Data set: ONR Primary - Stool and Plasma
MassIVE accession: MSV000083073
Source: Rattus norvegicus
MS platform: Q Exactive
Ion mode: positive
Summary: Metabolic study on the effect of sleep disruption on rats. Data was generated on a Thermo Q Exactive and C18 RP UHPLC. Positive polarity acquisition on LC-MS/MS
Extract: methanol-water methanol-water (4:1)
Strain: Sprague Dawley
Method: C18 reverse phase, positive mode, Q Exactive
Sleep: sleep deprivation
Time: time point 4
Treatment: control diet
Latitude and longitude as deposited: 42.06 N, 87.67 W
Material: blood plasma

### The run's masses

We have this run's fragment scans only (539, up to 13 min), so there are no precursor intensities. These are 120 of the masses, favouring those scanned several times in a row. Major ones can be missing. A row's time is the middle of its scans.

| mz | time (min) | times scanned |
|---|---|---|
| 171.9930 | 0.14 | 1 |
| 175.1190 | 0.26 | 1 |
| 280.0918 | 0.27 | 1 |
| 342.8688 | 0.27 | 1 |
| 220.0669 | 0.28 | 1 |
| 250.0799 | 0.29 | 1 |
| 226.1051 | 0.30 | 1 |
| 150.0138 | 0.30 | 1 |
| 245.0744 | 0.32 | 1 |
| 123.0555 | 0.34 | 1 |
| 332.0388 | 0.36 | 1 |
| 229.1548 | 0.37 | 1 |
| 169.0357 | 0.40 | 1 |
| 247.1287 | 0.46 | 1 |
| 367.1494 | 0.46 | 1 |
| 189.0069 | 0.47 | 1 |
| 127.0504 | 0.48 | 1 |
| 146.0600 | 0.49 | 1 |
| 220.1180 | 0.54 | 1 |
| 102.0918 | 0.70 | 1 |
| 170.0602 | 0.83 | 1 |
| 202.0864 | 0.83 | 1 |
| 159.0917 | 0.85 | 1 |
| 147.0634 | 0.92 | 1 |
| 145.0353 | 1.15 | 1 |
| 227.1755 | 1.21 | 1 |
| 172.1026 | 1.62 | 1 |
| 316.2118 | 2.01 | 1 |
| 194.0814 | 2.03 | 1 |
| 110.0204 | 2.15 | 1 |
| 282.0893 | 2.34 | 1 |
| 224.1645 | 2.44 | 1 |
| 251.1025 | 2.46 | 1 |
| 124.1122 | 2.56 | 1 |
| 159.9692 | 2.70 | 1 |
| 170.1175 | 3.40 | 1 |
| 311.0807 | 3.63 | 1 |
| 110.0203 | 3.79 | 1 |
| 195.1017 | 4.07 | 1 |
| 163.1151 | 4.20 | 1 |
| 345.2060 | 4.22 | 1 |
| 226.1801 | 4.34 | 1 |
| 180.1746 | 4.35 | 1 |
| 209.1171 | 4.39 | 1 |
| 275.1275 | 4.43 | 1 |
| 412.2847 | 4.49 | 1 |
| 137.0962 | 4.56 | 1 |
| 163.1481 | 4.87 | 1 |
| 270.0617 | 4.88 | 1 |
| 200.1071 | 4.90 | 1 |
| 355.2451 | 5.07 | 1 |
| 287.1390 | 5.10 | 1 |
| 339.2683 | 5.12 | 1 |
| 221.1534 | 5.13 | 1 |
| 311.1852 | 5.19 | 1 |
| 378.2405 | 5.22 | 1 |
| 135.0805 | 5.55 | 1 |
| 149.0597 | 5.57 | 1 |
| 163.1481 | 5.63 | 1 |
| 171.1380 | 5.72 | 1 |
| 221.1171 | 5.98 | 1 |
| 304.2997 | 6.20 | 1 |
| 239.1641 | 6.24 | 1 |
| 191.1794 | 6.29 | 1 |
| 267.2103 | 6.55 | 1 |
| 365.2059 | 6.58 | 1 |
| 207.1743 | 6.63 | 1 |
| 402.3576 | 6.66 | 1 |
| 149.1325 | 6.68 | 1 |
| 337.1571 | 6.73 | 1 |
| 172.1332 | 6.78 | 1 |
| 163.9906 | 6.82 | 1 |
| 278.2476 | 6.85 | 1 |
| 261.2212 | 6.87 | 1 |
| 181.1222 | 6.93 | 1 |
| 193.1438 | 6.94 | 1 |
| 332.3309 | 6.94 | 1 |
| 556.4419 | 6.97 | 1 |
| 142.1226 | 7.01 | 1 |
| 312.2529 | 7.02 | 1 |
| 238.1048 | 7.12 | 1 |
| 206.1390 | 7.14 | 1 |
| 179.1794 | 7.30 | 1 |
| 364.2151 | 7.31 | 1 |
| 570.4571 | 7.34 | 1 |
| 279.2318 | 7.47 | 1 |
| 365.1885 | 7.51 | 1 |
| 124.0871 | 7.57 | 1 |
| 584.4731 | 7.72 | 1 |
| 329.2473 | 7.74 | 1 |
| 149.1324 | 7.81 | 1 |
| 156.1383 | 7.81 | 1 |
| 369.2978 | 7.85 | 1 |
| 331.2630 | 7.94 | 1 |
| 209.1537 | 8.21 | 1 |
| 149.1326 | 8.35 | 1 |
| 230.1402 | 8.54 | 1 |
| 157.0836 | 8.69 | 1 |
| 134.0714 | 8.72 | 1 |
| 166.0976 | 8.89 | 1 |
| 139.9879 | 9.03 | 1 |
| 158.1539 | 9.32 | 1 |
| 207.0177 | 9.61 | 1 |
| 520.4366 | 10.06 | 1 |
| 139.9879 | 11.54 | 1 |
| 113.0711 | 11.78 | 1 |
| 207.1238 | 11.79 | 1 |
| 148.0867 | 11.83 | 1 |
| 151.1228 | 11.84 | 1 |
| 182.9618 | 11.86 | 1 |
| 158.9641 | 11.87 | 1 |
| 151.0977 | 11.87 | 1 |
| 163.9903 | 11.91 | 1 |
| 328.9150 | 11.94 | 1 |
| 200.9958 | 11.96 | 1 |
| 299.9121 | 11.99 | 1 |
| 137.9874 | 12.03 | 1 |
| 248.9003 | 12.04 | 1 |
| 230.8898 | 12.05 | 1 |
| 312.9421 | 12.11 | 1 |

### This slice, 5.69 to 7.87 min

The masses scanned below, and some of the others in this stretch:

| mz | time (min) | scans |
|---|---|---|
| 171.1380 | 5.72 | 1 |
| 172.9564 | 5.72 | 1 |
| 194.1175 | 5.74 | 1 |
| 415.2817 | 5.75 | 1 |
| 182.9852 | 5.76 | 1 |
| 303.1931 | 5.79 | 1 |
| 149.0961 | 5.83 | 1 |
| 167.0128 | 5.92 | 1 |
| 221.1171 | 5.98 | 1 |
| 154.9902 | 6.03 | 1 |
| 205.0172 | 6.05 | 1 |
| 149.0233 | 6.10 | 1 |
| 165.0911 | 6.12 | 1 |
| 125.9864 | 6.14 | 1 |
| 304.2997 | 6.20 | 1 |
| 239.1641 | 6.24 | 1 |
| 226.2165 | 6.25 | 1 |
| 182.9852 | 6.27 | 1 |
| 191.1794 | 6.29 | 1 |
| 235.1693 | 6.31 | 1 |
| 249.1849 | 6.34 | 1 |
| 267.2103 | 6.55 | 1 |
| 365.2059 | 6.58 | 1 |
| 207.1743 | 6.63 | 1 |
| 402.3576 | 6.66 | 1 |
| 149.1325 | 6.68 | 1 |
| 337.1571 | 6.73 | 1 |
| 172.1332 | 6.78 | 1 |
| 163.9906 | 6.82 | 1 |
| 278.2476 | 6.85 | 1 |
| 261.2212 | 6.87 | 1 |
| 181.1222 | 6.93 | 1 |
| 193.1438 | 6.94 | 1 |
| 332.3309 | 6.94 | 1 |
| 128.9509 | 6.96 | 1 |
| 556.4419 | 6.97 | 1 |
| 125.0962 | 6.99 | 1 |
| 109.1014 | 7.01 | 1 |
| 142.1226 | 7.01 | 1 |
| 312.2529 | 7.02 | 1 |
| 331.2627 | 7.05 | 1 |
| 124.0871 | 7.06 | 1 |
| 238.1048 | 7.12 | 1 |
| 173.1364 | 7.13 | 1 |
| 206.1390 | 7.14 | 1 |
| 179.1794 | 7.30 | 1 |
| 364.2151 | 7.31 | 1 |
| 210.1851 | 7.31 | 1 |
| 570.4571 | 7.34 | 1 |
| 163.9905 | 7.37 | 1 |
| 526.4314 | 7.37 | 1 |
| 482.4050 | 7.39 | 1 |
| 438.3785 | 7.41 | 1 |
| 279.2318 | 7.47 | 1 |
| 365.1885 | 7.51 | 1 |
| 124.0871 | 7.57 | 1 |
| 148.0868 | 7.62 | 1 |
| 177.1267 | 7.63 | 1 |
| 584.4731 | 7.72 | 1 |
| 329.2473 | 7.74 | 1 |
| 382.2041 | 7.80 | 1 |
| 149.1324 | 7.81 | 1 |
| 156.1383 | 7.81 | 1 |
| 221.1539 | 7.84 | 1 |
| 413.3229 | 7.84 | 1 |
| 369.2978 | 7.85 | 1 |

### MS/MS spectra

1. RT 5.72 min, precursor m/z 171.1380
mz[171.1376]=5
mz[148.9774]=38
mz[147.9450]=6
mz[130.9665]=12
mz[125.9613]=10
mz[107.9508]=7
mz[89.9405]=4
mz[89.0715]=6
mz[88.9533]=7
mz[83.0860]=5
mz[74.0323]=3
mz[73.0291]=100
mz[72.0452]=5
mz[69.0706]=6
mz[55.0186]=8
Probably FA 10:1, C10H18O2, as [M+H]+. Estimated probability 0.73.
Assigned peaks: 55.0186: C3H3O+ | 69.0706: C5H9+ | 73.0291: C3H5O2+ (loss of C7H14) | 83.0860: C6H11+ (loss of C4H8O2) | 171.1376: C10H19O2+ (precursor)

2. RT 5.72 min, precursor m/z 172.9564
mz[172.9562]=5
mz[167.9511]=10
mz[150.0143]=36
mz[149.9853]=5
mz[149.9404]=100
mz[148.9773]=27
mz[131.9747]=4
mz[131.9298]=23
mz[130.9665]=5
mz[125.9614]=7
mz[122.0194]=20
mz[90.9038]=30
Likely inorganic or metal-containing ion. Estimated probability 0.80.

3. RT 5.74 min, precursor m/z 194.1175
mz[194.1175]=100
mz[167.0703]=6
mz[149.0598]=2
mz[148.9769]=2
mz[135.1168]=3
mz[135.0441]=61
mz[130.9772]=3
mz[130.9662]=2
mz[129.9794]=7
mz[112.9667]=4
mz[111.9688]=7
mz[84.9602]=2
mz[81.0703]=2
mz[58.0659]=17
Tentatively (4-carboxyphenyl)methyl-trimethylazanium, C[N+](C)(C)Cc1ccc(C(=O)O)cc1 (C11H16NO2, [M]+). Estimated probability 0.55.
Assigned peaks: 58.0659: C3H8N+ | 135.0441: C8H7O2+ (loss of C3H9N) | 135.1168: C10H15+ (loss of CHNO2) | 194.1175: C11H16NO2+ (precursor)
Chance of each structure for C11H16NO2 [M]+: (4-carboxyphenyl)methyl-trimethylazanium, C[N+](C)(C)Cc1ccc(C(=O)O)cc1 (55%) | (3-carboxyphenyl)methyl-trimethylazanium, C[N+](C)(C)Cc1cccc(C(=O)O)c1 (6%) | none of these (39%)

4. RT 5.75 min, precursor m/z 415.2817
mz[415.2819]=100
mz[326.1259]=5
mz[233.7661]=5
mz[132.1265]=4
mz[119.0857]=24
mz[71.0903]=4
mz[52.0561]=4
Best ion formula, uncertain: C24H40NaO4+. This scan alone may not settle the call. Estimated probability 0.74.
Assigned peaks: 119.0857: C9H11+ | 415.2819: C24H40NaO4+ (precursor)

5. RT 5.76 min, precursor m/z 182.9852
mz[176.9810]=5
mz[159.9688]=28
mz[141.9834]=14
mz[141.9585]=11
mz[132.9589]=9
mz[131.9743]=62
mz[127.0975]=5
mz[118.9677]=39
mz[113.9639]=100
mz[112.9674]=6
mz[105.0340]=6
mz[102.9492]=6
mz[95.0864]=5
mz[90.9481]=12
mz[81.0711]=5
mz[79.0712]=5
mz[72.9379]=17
Likely inorganic or metal-containing ion. Estimated probability 0.80.

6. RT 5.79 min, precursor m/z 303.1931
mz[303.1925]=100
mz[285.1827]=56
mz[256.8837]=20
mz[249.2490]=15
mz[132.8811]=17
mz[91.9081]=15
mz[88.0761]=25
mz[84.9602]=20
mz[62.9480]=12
Best ion formula, uncertain: C17H28NaO3+. This scan alone may not settle the call.

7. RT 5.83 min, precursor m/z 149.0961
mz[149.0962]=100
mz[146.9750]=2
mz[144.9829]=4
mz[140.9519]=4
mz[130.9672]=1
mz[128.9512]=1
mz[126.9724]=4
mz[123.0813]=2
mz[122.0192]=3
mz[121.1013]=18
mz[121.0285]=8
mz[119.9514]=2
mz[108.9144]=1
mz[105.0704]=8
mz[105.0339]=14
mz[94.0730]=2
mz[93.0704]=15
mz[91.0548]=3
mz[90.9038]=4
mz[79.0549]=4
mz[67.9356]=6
Ion formula C10H13O+; adduct and structure open. This scan alone may not settle the call. Estimated probability 0.98.
Assigned peaks: 79.0549: C6H7+ (loss of C4H6O) | 91.0548: C7H7+ (loss of C3H6O) | 93.0704: C7H9+ (loss of C3H4O) | 105.0339: C7H5O+ (loss of C3H8) | 105.0704: C8H9+ (loss of C2H4O) | 121.1013: C9H13+ (loss of CO) | 123.0813: C8H11O+ (loss of C2H2) | 149.0962: C10H13O+ (precursor)

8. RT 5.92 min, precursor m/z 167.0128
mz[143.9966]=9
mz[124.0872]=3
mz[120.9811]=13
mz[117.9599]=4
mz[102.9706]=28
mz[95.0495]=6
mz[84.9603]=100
Likely inorganic or metal-containing ion. Estimated probability 0.80.

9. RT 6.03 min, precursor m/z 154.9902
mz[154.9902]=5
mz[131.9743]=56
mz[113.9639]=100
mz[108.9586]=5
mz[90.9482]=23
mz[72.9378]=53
Likely inorganic or metal-containing ion. Estimated probability 0.80.

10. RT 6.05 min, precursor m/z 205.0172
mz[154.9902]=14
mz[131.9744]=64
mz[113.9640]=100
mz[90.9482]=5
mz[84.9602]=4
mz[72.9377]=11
Likely inorganic or metal-containing ion. Estimated probability 0.80.

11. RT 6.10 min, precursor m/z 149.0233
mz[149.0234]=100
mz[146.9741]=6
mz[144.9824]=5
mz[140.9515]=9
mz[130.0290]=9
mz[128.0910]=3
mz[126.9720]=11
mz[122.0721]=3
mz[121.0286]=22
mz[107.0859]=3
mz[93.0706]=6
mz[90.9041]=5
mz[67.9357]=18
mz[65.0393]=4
Ion formula C8H5O3+; adduct and structure open. This scan alone may not settle the call.

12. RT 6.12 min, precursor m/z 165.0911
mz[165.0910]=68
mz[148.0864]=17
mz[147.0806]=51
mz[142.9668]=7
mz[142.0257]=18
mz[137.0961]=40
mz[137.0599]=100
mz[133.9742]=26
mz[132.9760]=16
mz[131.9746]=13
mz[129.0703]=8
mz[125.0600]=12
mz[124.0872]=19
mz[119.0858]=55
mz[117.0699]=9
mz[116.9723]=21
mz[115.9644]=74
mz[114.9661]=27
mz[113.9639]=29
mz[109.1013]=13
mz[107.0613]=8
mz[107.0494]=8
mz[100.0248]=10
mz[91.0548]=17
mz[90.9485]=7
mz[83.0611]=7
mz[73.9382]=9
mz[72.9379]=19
Ion C10H13O2+, likely [M+H]+ of C10H12O2; structure open. Estimated probability 0.78.
Assigned peaks: 91.0548: C7H7+ (loss of C3H6O2) | 107.0494: C7H7O+ (loss of C3H6O) | 109.1013: C8H13+ (loss of C2O2) | 117.0699: C9H9+ (loss of CH4O2) | 119.0858: C9H11+ (loss of CH2O2) | 125.0600: C7H9O2+ (loss of C3H4) | 129.0703: C10H9+ (loss of 2 H2O) | 137.0599: C8H9O2+ (loss of C2H4) | 137.0961: C9H13O+ (loss of CO) | 147.0806: C10H11O+ (loss of H2O) | 165.0910: C10H13O2+ (precursor)
Chance of each structure for C10H12O2 [M+H]+: Thymoquinone, CC1=CC(=O)C(C(C)C)=CC1=O (25%) | 3-methyl-6-propan-2-ylcyclohexa-3,5-diene-1,2-dione, CC1=CC=C(C(C)C)C(=O)C1=O (9%) | 2-methyl-6-propan-2-ylcyclohexa-2,5-diene-1,4-dione, CC1=CC(=O)C=C(C(C)C)C1=O (7%) | 2-ethylidene-4-propan-2-ylcyclopent-4-ene-1,3-dione, CC=C1C(=O)C=C(C(C)C)C1=O (5%) | 2,6-dimethyl-2,3-dihydro-1-benzofuran-4-ol, Cc1cc(O)c2c(c1)OC(C)C2 (4%) | none of these (50%)

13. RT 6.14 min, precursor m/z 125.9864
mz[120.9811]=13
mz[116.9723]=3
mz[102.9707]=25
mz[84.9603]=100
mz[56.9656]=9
Probably not a sample metabolite as such: calcium adduct ion, CaC3H4NO2+. Estimated probability 0.65.

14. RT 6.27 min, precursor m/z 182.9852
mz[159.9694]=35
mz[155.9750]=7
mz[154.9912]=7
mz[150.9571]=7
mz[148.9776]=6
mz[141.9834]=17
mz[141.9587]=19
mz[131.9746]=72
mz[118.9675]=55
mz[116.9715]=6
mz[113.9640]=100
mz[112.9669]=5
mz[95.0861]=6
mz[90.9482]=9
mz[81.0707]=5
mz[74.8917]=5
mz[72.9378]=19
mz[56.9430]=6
Likely inorganic or metal-containing ion. Estimated probability 0.80.

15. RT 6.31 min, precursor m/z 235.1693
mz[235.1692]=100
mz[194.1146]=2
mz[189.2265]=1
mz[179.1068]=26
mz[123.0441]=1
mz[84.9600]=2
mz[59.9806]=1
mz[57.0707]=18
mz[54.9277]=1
[M+H]+ of C15H22O2, probably 3,5-Ditert-butyl-4-hydroxybenzaldehyde, CC(C)(C)c1cc(C=O)cc(C(C)(C)C)c1O. Estimated probability 0.88.
Assigned peaks: 57.0707: C4H9+ | 123.0441: C7H7O2+ | 179.1068: C11H15O2+ (loss of C4H8) | 235.1692: C15H23O2+ (precursor)
Chance of each structure for C15H22O2 [M+H]+: 3,5-Ditert-butyl-4-hydroxybenzaldehyde, CC(C)(C)c1cc(C=O)cc(C(C)(C)C)c1O (88%) | 3,5-Di-tert-butylsalicylaldehyde, CC(C)(C)c1cc(C=O)c(O)c(C(C)(C)C)c1 (6%) | none of these (6%)

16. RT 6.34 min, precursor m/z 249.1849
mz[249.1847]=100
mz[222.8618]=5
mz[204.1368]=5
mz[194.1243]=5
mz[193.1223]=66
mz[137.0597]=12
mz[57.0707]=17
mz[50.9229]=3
[M+H]+ of C16H24O2, probably 3',5'-Bis(tert-butyl)-4'-hydroxyacetophenone, CC(=O)c1cc(C(C)(C)C)c(O)c(C(C)(C)C)c1. Estimated probability 0.75.
Assigned peaks: 57.0707: C4H9+ | 137.0597: C8H9O2+ | 193.1223: C12H17O2+ (loss of C4H8) | 249.1847: C16H25O2+ (precursor)
Chance of each structure for C16H24O2 [M+H]+: 3',5'-Bis(tert-butyl)-4'-hydroxyacetophenone, CC(=O)c1cc(C(C)(C)C)c(O)c(C(C)(C)C)c1 (75%) | 1-(3,5-ditert-butyl-2-hydroxyphenyl)ethanone, CC(=O)c1cc(C(C)(C)C)cc(C(C)(C)C)c1O (3%) | 7-tert-butyl-2,2,8-trimethyl-3,4-dihydrochromen-6-ol, Cc1c2c(cc(O)c1C(C)(C)C)CCC(C)(C)O2 (3%) | none of these (19%)

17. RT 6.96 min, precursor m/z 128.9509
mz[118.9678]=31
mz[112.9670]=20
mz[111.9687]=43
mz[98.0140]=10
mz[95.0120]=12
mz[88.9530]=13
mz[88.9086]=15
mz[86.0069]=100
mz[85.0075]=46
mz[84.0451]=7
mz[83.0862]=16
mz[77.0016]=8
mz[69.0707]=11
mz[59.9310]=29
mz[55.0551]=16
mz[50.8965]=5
Unknown.

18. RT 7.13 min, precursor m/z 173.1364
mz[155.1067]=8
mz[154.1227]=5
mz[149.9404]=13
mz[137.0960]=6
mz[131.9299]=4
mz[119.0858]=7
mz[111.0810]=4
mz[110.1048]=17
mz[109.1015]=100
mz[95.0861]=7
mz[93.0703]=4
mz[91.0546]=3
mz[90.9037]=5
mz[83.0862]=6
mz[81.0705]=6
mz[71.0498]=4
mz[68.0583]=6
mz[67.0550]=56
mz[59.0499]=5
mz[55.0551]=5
Ranked ion formulas (unconfirmed): C10H21S+ 0.46. By mass alone: 83.0862 C6H11+.

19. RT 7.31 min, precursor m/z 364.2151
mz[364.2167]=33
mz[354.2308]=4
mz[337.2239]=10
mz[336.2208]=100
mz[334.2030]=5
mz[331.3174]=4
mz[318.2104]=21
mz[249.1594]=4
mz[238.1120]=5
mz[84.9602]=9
Ranked ion formulas (unconfirmed): C17H34NO5S+ 0.64. Top candidate: [M+H]+ of C17H33NO5S. Under C17H34NO5S+: peaks explained: 336.2208 C16H34NO4S+, 318.2104 C16H32NO3S+, 238.1120 C9H20NO4S+. Losses from the precursor: CO to 336.2208, CH2O2 to 318.2104.

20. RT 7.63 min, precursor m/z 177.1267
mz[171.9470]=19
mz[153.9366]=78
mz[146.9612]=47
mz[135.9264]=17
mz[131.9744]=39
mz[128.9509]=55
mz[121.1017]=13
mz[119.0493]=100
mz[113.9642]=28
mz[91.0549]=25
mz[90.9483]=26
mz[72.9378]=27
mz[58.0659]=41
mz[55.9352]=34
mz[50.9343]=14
By mass alone: 121.1017 C9H13+, 91.0549 C7H7+. Often a marker: 91.0549 (benzyl or tropylium); isomers are possible.

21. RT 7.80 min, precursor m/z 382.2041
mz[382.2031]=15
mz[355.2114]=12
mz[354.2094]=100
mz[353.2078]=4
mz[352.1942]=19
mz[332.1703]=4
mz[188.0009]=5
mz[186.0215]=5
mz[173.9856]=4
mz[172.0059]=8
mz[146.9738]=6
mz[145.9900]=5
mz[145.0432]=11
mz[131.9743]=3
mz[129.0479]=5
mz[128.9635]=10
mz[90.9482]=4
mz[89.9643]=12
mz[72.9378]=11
Losses from the precursor: CO to 354.2094, CH2O to 352.1942.

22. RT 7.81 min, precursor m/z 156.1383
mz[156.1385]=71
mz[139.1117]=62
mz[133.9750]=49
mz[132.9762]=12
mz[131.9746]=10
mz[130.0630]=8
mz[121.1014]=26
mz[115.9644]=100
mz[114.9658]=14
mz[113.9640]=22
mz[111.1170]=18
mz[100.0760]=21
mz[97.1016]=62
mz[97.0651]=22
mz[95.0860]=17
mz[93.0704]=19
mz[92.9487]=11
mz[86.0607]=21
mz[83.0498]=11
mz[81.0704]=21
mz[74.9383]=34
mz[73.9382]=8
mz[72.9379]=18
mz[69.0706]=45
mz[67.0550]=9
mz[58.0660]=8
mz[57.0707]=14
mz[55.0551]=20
Ion formula C9H18NO+; adduct and structure open. Estimated probability 0.99.
Assigned peaks: 55.0551: C4H7+ | 57.0707: C4H9+ (loss of C5H9NO) | 58.0660: C3H8N+ (loss of C6H10O) | 67.0550: C5H7+ (loss of C4H11NO) | 69.0706: C5H9+ (loss of C4H9NO) | 81.0704: C6H9+ (loss of C3H9NO) | 83.0498: C5H7O+ (loss of C4H11N) | 86.0607: C4H8NO+ (loss of C5H10) | 93.0704: C7H9+ | 95.0860: C7H11+ (loss of C2H7NO) | 97.0651: C6H9O+ (loss of C3H9N) | 97.1016: C7H13+ (loss of C2H5NO) | 100.0760: C5H10NO+ (loss of C4H8) | 111.1170: C8H15+ (loss of CH3NO) | 121.1014: C9H13+ (loss of H2O + NH3) | 139.1117: C9H15O+ (loss of NH3) | 156.1385: C9H18NO+ (precursor)

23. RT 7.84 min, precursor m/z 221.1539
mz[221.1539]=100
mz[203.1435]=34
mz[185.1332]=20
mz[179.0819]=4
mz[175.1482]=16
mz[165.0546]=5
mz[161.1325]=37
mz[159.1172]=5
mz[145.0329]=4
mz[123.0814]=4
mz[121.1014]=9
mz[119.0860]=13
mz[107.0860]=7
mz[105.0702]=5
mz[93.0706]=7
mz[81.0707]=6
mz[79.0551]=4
Ion C14H21O2+, likely [M+H]+ of C14H20O2; structure open. Estimated probability 0.82.
Assigned peaks: 79.0551: C6H7+ | 81.0707: C6H9+ | 93.0706: C7H9+ | 105.0702: C8H9+ | 107.0860: C8H11+ | 119.0860: C9H11+ | 121.1014: C9H13+ | 123.0814: C8H11O+ (loss of C6H10O) | 159.1172: C12H15+ (loss of C2H6O2) | 161.1325: C12H17+ (loss of C2H4O2) | 175.1482: C13H19+ (loss of CH2O2) | 185.1332: C14H17+ (loss of 2 H2O) | 203.1435: C14H19O+ (loss of H2O) | 221.1539: C14H21O2+ (precursor)

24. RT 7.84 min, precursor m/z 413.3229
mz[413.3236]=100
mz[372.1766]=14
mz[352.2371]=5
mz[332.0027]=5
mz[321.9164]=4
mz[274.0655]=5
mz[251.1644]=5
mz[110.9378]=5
Best ion formula, uncertain: C22H46NaO5+. This ion alone may not settle the call.

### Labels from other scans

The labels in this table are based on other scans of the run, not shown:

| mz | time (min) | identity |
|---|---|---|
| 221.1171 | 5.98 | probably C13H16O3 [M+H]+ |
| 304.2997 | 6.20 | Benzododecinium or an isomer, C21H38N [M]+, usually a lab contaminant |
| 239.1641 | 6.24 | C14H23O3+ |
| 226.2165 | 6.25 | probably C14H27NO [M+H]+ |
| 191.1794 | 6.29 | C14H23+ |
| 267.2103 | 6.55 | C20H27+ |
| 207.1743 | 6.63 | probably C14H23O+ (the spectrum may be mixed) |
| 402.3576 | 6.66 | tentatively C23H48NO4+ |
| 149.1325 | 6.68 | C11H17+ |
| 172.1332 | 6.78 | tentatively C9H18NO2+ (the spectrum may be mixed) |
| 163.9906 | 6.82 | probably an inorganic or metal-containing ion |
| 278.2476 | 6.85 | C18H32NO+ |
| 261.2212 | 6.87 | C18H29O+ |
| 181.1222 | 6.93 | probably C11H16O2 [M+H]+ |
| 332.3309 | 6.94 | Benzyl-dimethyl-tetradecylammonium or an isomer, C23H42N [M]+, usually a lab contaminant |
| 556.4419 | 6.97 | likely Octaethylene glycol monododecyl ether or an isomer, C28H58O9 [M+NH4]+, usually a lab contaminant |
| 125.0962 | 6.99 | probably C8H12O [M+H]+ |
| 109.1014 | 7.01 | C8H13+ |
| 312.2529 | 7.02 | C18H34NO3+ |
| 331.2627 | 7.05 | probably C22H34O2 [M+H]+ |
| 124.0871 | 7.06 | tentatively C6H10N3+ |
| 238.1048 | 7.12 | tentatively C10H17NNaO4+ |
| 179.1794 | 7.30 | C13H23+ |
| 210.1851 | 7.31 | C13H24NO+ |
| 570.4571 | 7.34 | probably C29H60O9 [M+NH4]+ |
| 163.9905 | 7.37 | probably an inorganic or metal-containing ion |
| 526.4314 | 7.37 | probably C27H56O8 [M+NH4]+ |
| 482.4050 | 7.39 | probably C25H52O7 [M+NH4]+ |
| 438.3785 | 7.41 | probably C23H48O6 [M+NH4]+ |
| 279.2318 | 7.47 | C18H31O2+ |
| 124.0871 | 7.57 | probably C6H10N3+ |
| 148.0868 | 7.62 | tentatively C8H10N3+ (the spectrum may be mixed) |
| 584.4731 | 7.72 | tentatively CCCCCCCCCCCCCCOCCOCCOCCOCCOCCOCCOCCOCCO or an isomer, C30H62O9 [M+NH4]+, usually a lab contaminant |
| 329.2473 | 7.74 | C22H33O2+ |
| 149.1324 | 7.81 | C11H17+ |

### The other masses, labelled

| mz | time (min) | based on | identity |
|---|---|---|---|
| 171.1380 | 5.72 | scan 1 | likely FA 10:1, C10H18O2 [M+H]+ |
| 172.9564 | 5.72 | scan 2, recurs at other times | probably an inorganic or metal-containing ion (perhaps background, or a peak's tail) |
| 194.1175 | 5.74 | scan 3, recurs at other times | tentatively (4-carboxyphenyl)methyl-trimethylazanium, C11H16NO2 [M]+, usually a lab contaminant (perhaps background, or a peak's tail) |
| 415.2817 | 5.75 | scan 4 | tentatively C24H40NaO4+ |
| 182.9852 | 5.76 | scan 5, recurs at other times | probably an inorganic or metal-containing ion (perhaps background, or a peak's tail) |
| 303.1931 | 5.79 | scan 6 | tentatively C17H28NaO3+ |
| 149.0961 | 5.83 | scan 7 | probably C10H13O+ |
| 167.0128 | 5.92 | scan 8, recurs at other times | probably an inorganic or metal-containing ion (perhaps background, or a peak's tail) |
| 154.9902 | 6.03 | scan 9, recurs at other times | probably an inorganic or metal-containing ion (perhaps background, or a peak's tail) |
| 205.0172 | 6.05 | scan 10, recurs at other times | probably an inorganic or metal-containing ion (perhaps background, or a peak's tail) |
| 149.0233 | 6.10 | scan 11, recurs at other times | probably C8H5O3+ (perhaps background, or a peak's tail) |
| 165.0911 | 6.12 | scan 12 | probably C10H12O2 [M+H]+ |
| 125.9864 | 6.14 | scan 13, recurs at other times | probably a calcium adduct ion (perhaps background, or a peak's tail) |
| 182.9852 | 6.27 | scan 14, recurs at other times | probably an inorganic or metal-containing ion (perhaps background, or a peak's tail) |
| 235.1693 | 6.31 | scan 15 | likely 3,5-Ditert-butyl-4-hydroxybenzaldehyde, C15H22O2 [M+H]+, usually a lab contaminant |
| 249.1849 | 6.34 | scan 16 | likely 3',5'-Bis(tert-butyl)-4'-hydroxyacetophenone, C16H24O2 [M+H]+, usually a lab contaminant |
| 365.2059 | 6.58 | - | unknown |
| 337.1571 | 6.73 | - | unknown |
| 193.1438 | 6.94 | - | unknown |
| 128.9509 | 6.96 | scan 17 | unknown |
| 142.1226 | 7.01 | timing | probably [M+NH4]+ of the molecule that gives 125.0962 (C8H12O) |
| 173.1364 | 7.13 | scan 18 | unknown |
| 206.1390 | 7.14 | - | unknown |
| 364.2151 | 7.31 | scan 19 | unknown |
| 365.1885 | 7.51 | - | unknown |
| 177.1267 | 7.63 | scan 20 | unknown |
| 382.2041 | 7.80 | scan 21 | unknown |
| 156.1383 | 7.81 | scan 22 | C9H18NO+ |
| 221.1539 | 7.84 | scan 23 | probably C14H20O2 [M+H]+ |
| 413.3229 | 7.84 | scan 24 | tentatively C22H46NaO5+ |
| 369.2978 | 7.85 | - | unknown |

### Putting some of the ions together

- At 6.99 min, 2 masses probably come from one molecule, C8H12O: 125.0962 [M+H]+ and 142.1226 [M+NH4]+.